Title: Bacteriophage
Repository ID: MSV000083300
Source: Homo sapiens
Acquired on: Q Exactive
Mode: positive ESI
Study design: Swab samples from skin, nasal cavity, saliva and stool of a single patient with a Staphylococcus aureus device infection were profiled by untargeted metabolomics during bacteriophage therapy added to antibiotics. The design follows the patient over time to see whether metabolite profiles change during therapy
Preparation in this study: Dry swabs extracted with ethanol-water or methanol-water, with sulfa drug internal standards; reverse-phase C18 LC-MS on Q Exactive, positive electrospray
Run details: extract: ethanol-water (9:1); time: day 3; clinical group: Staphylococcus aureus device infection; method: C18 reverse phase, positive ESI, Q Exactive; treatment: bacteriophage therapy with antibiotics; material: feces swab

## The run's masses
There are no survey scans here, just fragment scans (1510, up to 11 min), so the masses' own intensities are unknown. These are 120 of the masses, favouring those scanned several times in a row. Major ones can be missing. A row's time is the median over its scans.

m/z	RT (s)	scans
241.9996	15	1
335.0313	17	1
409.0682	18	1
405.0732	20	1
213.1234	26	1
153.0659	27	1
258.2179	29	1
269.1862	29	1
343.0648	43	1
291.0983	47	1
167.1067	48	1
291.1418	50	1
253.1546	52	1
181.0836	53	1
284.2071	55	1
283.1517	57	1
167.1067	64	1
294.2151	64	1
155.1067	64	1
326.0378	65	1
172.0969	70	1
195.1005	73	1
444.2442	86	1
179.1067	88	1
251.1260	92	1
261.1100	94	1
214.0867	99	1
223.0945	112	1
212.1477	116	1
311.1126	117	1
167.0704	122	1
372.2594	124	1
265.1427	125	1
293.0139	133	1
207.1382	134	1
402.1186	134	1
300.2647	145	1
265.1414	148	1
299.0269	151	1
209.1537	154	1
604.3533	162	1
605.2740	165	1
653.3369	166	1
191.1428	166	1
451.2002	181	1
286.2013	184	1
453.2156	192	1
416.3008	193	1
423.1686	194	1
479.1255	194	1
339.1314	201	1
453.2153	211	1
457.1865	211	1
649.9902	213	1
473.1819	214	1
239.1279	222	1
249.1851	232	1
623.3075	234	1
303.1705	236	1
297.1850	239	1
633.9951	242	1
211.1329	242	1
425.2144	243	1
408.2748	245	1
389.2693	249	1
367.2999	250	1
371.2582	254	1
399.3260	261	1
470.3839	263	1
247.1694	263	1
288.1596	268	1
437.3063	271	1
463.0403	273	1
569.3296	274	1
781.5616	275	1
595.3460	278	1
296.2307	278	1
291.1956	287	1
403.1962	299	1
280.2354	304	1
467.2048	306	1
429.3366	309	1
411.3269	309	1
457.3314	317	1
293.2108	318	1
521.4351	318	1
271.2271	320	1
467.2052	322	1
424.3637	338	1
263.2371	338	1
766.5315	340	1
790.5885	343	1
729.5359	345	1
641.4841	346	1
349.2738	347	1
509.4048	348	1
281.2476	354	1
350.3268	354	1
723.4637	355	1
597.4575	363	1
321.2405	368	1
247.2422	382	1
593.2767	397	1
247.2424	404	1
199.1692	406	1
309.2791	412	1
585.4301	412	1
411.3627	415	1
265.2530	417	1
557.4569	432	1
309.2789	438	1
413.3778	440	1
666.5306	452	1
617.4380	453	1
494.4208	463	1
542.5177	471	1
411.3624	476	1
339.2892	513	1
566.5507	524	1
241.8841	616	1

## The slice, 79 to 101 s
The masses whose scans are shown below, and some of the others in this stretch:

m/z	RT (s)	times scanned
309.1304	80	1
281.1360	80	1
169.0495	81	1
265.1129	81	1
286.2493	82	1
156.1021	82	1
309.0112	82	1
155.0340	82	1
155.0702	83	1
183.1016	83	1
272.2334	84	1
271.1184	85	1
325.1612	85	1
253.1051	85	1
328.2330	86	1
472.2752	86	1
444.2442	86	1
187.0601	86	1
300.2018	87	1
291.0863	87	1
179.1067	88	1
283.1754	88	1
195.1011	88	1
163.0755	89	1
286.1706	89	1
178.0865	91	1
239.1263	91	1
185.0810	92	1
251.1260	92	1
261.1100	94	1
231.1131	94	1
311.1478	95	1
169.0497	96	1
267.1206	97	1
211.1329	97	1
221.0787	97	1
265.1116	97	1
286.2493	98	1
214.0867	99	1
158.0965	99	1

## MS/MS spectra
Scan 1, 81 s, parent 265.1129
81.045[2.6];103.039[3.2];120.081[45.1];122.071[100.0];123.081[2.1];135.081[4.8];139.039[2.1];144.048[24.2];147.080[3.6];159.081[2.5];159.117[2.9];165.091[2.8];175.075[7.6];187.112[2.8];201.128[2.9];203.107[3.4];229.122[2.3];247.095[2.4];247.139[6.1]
The ion is C12H17N4OS+.
Annotated peaks: 120.081: C8H10N+ | 122.071: C6H8N3+ | 135.081: C9H11O+ | 144.048: C6H10NOS+

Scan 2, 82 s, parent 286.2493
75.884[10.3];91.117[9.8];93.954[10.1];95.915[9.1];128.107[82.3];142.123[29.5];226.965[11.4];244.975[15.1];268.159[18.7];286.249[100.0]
Best ion formula, uncertain: C15H32N3O2+.
Annotated peaks: 128.107: C7H14NO+ | 142.123: C8H16NO+ | 286.249: C15H32N3O2+ (precursor)

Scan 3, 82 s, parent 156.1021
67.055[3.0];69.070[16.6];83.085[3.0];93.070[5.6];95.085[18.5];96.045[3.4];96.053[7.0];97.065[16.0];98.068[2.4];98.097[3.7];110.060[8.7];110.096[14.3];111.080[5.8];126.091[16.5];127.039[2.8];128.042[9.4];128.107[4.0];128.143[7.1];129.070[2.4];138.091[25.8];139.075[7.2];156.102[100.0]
The ion is C8H14NO2+.
Annotated peaks: 67.055: C5H7+ | 69.070: C5H9+ | 83.085: C6H11+ | 93.070: C7H9+ | 95.085: C7H11+ | 96.045: C5H6NO+ | 97.065: C6H9O+ | 98.097: C6H12N+ | 110.060: C6H8NO+ | 110.096: C7H12N+ | 111.080: C7H11O+ | 126.091: C7H12NO+ | 128.107: C7H14NO+ | 138.091: C8H12NO+ | 139.075: C8H11O2+ | 156.102: C8H14NO2+ (precursor)

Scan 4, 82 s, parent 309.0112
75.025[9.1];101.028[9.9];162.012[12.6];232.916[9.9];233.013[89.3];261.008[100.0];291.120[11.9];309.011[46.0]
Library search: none. Tentative formulas, best first: C11H9N4O3S2+ 0.71. If right, neutral C11H8N4O3S2, [M+H]+. If C11H9N4O3S2+: assigned ions: 233.013 C9H5N4O2S+, 162.012 C7H4N3S+. Losses from the precursor: CH4S to 261.008.

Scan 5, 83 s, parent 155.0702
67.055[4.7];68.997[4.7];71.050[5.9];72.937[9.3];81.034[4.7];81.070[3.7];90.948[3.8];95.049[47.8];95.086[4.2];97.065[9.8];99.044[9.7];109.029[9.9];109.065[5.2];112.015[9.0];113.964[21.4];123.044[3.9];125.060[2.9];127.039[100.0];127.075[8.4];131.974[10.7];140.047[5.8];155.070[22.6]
The ion is C8H11O3+.
Annotated peaks: 67.055: C5H7+ | 68.997: C3HO2+ | 71.050: C4H7O+ | 81.034: C5H5O+ | 95.049: C6H7O+ | 97.065: C6H9O+ | 99.044: C5H7O2+ | 109.029: C6H5O2+ | 109.065: C7H9O+ | 127.039: C6H7O3+ | 127.075: C7H11O2+ | 155.070: C8H11O3+ (precursor)

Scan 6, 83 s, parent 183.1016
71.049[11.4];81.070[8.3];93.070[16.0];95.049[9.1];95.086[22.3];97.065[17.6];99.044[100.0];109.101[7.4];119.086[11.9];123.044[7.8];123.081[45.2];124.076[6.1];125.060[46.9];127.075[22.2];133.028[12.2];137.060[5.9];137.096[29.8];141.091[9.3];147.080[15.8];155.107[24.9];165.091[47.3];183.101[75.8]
The ion is C10H15O3+.
Annotated peaks: 71.049: C4H7O+ | 81.070: C6H9+ | 93.070: C7H9+ | 95.049: C6H7O+ | 95.086: C7H11+ | 97.065: C6H9O+ | 99.044: C5H7O2+ | 109.101: C8H13+ | 119.086: C9H11+ | 123.044: C7H7O2+ | 123.081: C8H11O+ | 125.060: C7H9O2+ | 127.075: C7H11O2+ | 137.060: C8H9O2+ | 137.096: C9H13O+ | 141.091: C8H13O2+ | 147.080: C10H11O+ | 155.107: C9H15O2+ | 165.091: C10H13O2+ | 183.101: C10H15O3+ (precursor)

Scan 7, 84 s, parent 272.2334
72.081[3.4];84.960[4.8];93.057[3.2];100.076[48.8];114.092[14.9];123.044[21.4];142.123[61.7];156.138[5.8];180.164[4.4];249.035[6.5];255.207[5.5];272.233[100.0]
C14H30N3O2+; most likely C14H29N3O2 as [M+H]+. No structure assigned.
Ranked candidates for C14H29N3O2 [M+H]+: 0.16 CCCCC(=O)NCCCCNCCCNC(C)=O (in silico) | 0.05 CCCCC(=O)NCCCNCCCCNC(C)=O (in silico) | 0.79 none of these
Annotated peaks: 72.081: C4H10N+ | 100.076: C5H10NO+ | 114.092: C6H12NO+ | 123.044: C7H7O2+ | 142.123: C8H16NO+ | 156.138: C9H18NO+ | 255.207: C14H27N2O2+ | 272.233: C14H30N3O2+ (precursor)

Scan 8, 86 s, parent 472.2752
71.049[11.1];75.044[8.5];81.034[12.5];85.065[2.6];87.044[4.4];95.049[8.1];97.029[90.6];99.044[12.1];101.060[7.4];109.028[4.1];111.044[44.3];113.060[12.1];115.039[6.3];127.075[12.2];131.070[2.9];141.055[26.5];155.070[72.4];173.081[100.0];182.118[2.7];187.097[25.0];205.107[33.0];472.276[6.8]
The ion is C20H42NO11+.
Annotated peaks: 71.049: C4H7O+ | 75.044: C3H7O2+ | 81.034: C5H5O+ | 87.044: C4H7O2+ | 95.049: C6H7O+ | 97.029: C5H5O2+ | 99.044: C5H7O2+ | 101.060: C5H9O2+ | 109.028: C6H5O2+ | 111.044: C6H7O2+ | 113.060: C6H9O2+ | 115.039: C5H7O3+ | 127.075: C7H11O2+ | 141.055: C7H9O3+ | 155.070: C8H11O3+ | 173.081: C8H13O4+ | 187.097: C9H15O4+ | 205.107: C9H17O5+ | 472.276: C20H42NO11+ (precursor)

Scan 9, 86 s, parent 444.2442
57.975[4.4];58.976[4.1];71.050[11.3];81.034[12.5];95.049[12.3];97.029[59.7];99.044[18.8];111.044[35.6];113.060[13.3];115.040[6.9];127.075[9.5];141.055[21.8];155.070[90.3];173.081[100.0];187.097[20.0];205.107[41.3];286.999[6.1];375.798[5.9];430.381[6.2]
C18H38NO11+; most likely C18H34O11 as [M+NH4]+. No structure assigned.
Ranked candidates for C18H34O11 [M+NH4]+: 0.27 COCC1OC(OC2C(COC)OC(O)C(OC)C2OC)C(OC)C(OC)C1O | 0.06 COCC1OC(OC2C(CO)OC(O)C(OC)C2OC)C(OC)C(OC)C1OC | 0.67 none of these
Annotated peaks: 71.050: C4H7O+ | 81.034: C5H5O+ | 95.049: C6H7O+ | 97.029: C5H5O2+ | 99.044: C5H7O2+ | 111.044: C6H7O2+ | 113.060: C6H9O2+ | 115.040: C5H7O3+ | 127.075: C7H11O2+ | 141.055: C7H9O3+ | 155.070: C8H11O3+ | 173.081: C8H13O4+ | 187.097: C9H15O4+ | 205.107: C9H17O5+

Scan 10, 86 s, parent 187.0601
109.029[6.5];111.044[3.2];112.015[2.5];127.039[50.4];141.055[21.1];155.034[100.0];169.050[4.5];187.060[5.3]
C8H11O5+; most likely C8H10O5 as [M+H]+. No structure assigned.
Ranked candidates for C8H10O5 [M+H]+: 0.08 5,6-dimethoxybenzene-1,2,4-triol, COc1c(O)cc(O)c(O)c1OC | 0.07 3,6-dimethoxybenzene-1,2,4-triol, COc1cc(O)c(OC)c(O)c1O (in silico) | 0.04 2,4-dimethoxybenzene-1,3,5-triol, COc1c(O)cc(O)c(OC)c1O | 0.04 4R-Talactone B, COC(=O)CC1=C(O)C(=O)OC1C | 0.77 none of these
Annotated peaks: 109.029: C6H5O2+ | 127.039: C6H7O3+ | 141.055: C7H9O3+ | 155.034: C7H7O4+ | 169.050: C8H9O4+ | 187.060: C8H11O5+ (precursor)

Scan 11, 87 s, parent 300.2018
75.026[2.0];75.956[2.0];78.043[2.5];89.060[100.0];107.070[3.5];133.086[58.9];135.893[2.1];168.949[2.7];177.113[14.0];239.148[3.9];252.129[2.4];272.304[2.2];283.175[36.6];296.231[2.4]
[M+NH4]+ of C12H26O7: Hexaethylene glycol, OCCOCCOCCOCCOCCOCCO. Likely class: Organooxygen compounds.
Ranked candidates for C12H26O7 [M+NH4]+: 0.93 Hexaethylene glycol, OCCOCCOCCOCCOCCOCCO | 0.07 none of these
Annotated peaks: 89.060: C4H9O2+ (*CCOCCO) | 133.086: C6H13O3+ (*CCOCCOCCO) | 283.175: C12H27O7+

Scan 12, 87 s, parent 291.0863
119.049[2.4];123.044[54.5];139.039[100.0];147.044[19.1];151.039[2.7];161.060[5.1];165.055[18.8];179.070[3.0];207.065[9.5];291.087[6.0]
Neutral formula C15H14O6 ([M+H]+); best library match epicatechin, SMILES Oc1cc(O)c2c(c1)OC(c1ccc(O)c(O)c1)C(O)C2. Ambiguous: 3`,4,4`,5,7-Pentahydroxyflavan (Oc1cc(O)c2c(c1)OC(c1ccc(O)c(O)c1)CC2O) fits too.
Annotated peaks: 119.049: C8H7O+ | 123.044: C7H7O2+ | 139.039: C7H7O3+ | 147.044: C9H7O2+ | 151.039: C8H7O3+ | 161.060: C10H9O2+ | 165.055: C9H9O3+ | 179.070: C10H11O3+ | 207.065: C11H11O4+ | 291.087: C15H15O6+ (precursor)

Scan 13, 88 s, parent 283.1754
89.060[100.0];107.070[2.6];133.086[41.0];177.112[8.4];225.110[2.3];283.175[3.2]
Appears at about the same time as scan 11, and the two masses fit one molecule, C12H26O7, as [M+NH4]+ there and [M+H]+ here. Level 2: Hexaethylene glycol | C12H26O7 | [M+H]+ | C(COCCO)OCCOCCOCCOCCO.
Annotated peaks: 89.060: C4H9O2+ (*CCOCCO) | 133.086: C6H13O3+ (*CCOCCOCCO) | 177.112: C8H17O4+ (*CCOCCOCCOCCO) | 283.175: C12H27O7+ (precursor)

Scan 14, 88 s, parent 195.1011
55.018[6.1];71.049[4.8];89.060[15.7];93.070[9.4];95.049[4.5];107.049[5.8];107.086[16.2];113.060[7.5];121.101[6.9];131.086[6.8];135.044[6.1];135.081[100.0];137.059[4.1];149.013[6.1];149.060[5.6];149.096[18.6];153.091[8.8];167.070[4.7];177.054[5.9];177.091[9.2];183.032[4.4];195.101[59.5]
Precursor ion composition C11H15O3+; no structure assigned.
Annotated peaks: 55.018: C3H3O+ | 71.049: C4H7O+ | 93.070: C7H9+ | 95.049: C6H7O+ | 107.049: C7H7O+ | 107.086: C8H11+ | 113.060: C6H9O2+ | 121.101: C9H13+ | 131.086: C10H11+ | 135.044: C8H7O2+ | 135.081: C9H11O+ | 137.059: C8H9O2+ | 149.060: C9H9O2+ | 149.096: C10H13O+ | 153.091: C9H13O2+ | 167.070: C9H11O3+ | 177.091: C11H13O2+ | 195.101: C11H15O3+ (precursor)

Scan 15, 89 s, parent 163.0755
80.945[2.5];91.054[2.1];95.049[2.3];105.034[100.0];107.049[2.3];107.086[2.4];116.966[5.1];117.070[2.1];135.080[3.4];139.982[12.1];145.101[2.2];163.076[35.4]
The ion is C10H11O2+.
Annotated peaks: 105.034: C7H5O+ | 163.076: C10H11O2+ (precursor)

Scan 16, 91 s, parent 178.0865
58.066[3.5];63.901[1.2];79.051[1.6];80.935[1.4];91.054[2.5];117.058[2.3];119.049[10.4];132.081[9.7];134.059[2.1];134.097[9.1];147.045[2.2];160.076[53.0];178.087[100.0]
C10H12NO2+; most likely C10H11NO2 as [M+H]+. No structure assigned.
Ranked candidates for C10H11NO2 [M+H]+: 0.06 CN1CC23CC1C=CC2=CC(=O)O3 | 0.06 3-(methylaminomethyl)-3H-2-benzofuran-1-one, CNCC1OC(=O)c2ccccc21 | 0.88 none of these
Annotated peaks: 58.066: C3H8N+ | 91.054: C7H7+ | 119.049: C8H7O+ | 132.081: C9H10N+ | 134.097: C9H12N+ | 147.045: C9H7O2+ | 160.076: C10H10NO+ | 178.087: C10H12NO2+ (precursor)

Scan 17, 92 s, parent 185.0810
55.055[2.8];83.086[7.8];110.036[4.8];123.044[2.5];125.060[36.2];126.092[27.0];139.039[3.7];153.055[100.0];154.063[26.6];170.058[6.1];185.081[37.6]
C9H13O4+; most likely C9H12O4 as [M+H]+. No structure assigned.
Ranked candidates for C9H12O4 [M+H]+: 0.20 2,4,5-trimethoxyphenol, COc1cc(OC)c(OC)cc1O | 0.08 3,4,5-Trimethoxyphenol, COc1cc(O)cc(OC)c1OC | 0.72 none of these
Annotated peaks: 83.086: C6H11+ | 125.060: C7H9O2+ | 153.055: C8H9O3+ | 154.063: C8H10O3+• | 185.081: C9H13O4+ (precursor)

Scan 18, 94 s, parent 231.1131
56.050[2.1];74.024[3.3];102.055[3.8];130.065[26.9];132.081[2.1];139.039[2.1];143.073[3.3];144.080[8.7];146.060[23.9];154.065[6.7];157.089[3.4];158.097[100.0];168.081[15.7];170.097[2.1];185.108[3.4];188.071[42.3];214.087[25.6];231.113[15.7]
[M+H]+ of Tetrahydroharman-3-carboxylic acid (C13H14N2O2); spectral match. CC1NC(C(=O)O)Cc2c1[nH]c1ccccc21.
Annotated peaks: 56.050: C3H6N+ | 74.024: C2H4NO2+ | 102.055: C4H8NO2+ | 130.065: C9H8N+ indolylmethyl (quinolinium) | 132.081: C9H10N+ | 144.080: C10H10N+ | 146.060: C9H8NO+ | 154.065: C11H8N+ | 158.097: C11H12N+ | 168.081: C12H10N+ | 170.097: C12H12N+ | 185.108: C12H13N2+ | 188.071: C11H10NO2+ | 214.087: C13H12NO2+ | 231.113: C13H15N2O2+ (precursor)

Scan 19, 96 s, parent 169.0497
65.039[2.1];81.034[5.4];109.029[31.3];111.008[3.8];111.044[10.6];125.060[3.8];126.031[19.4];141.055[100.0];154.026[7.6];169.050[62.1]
The ion is C8H9O4+.
Annotated peaks: 81.034: C5H5O+ | 109.029: C6H5O2+ | 111.044: C6H7O2+ | 126.031: C6H6O3+• | 141.055: C7H9O3+ | 169.050: C8H9O4+ (precursor)

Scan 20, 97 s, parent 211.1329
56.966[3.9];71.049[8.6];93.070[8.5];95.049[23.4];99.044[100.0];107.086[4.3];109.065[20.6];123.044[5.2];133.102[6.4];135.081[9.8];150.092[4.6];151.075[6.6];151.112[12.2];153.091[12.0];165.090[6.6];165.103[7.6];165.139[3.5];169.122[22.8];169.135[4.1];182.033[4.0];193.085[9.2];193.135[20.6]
The ion is C12H19O3+.
Annotated peaks: 71.049: C4H7O+ | 93.070: C7H9+ | 95.049: C6H7O+ | 99.044: C5H7O2+ | 107.086: C8H11+ | 109.065: C7H9O+ | 123.044: C7H7O2+ | 133.102: C10H13+ | 135.081: C9H11O+ | 151.075: C9H11O2+ | 151.112: C10H15O+ | 153.091: C9H13O2+ | 169.122: C10H17O2+

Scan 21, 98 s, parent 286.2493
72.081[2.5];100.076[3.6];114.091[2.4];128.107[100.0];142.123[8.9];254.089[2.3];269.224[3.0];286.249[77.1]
C15H32N3O2+; most likely C15H31N3O2 as [M+H]+. No structure assigned.
Ranked candidates for C15H31N3O2 [M+H]+: 0.09 CCCC(=O)NCCCCNCCCNC(=O)CCC (in silico) | 0.06 CC(C)C(=O)NCCCCNCCCNC(=O)C(C)C (in silico) | 0.85 none of these
Annotated peaks: 128.107: C7H14NO+ | 142.123: C8H16NO+ | 286.249: C15H32N3O2+ (precursor)

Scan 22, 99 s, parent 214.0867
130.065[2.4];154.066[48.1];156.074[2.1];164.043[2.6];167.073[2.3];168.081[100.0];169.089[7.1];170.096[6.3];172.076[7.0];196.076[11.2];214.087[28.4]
Comes out with scan 18, and together they fit one molecule, C13H14N2O2, as [M+H]+ there and [M+H-NH3]+ here. That would make the ion C13H12NO2+.
Ranked candidates for C13H11NO2 [M+H]+: 0.07 5-(1H-indol-3-yl)penta-2,4-dienoic acid, O=C(O)C=CC=Cc1c[nH]c2ccccc12 | 0.05 2-(3H-pyrrolo[1,2-a]indol-3-yl)acetic acid, O=C(O)CC1C=Cn2c1cc1ccccc12 | 0.88 none of these
Annotated peaks: 154.066: C11H8N+ | 168.081: C12H10N+ | 170.096: C12H12N+ | 172.076: C11H10NO+ | 196.076: C13H10NO+ | 214.087: C13H12NO2+ (precursor)

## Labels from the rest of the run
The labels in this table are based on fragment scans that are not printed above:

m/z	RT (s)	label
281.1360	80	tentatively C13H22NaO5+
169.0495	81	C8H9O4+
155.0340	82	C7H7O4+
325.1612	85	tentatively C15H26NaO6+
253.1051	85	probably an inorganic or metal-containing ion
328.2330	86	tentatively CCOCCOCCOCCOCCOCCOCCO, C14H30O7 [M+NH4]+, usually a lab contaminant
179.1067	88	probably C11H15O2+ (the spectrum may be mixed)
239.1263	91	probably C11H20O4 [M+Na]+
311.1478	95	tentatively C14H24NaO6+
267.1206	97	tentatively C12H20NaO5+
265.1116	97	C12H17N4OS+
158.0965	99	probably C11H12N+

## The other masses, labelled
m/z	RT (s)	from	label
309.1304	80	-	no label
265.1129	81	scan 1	C12H17N4OS+
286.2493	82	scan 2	tentatively C15H32N3O2+
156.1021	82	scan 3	C8H14NO2+
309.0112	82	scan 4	no label
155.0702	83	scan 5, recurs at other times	C8H11O3+ (perhaps background, or a peak's tail)
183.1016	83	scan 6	C10H15O3+
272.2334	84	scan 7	probably C14H29N3O2 [M+H]+
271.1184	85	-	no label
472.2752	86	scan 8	C20H42NO11+
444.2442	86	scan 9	probably C18H34O11 [M+NH4]+
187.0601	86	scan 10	probably C8H10O5 [M+H]+
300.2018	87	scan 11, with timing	probably [M+NH4]+ of the molecule that gives 283.1754 (putatively Hexaethylene glycol), usually a lab contaminant
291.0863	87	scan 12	putatively epicatechin or an isomer, C15H14O6 [M+H]+
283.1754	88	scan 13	putatively Hexaethylene glycol, C12H26O7 [M+H]+, usually a lab contaminant
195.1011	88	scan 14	C11H15O3+
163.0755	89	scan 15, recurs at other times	C10H11O2+ (perhaps background, or a peak's tail)
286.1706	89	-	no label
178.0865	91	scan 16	probably C10H11NO2 [M+H]+
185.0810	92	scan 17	probably C9H12O4 [M+H]+
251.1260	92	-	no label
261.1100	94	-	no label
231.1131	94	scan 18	putatively Tetrahydroharman-3-carboxylic acid, C13H14N2O2 [M+H]+
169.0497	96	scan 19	C8H9O4+
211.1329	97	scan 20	C12H19O3+
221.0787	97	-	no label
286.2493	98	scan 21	probably C15H31N3O2 [M+H]+
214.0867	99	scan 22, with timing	probably [M+H-NH3]+ of the molecule that gives 231.1131 (putatively Tetrahydroharman-3-carboxylic acid)

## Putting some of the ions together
- At 88 s, 2 masses probably come from one molecule, putatively Hexaethylene glycol (C12H26O7), usually a lab contaminant: 283.1754 [M+H]+ and 300.2018 [M+NH4]+.
- At 94 s, 2 masses probably come from one molecule, putatively Tetrahydroharman-3-carboxylic acid (C13H14N2O2): 231.1131 [M+H]+ and 214.0867 [M+H-NH3]+.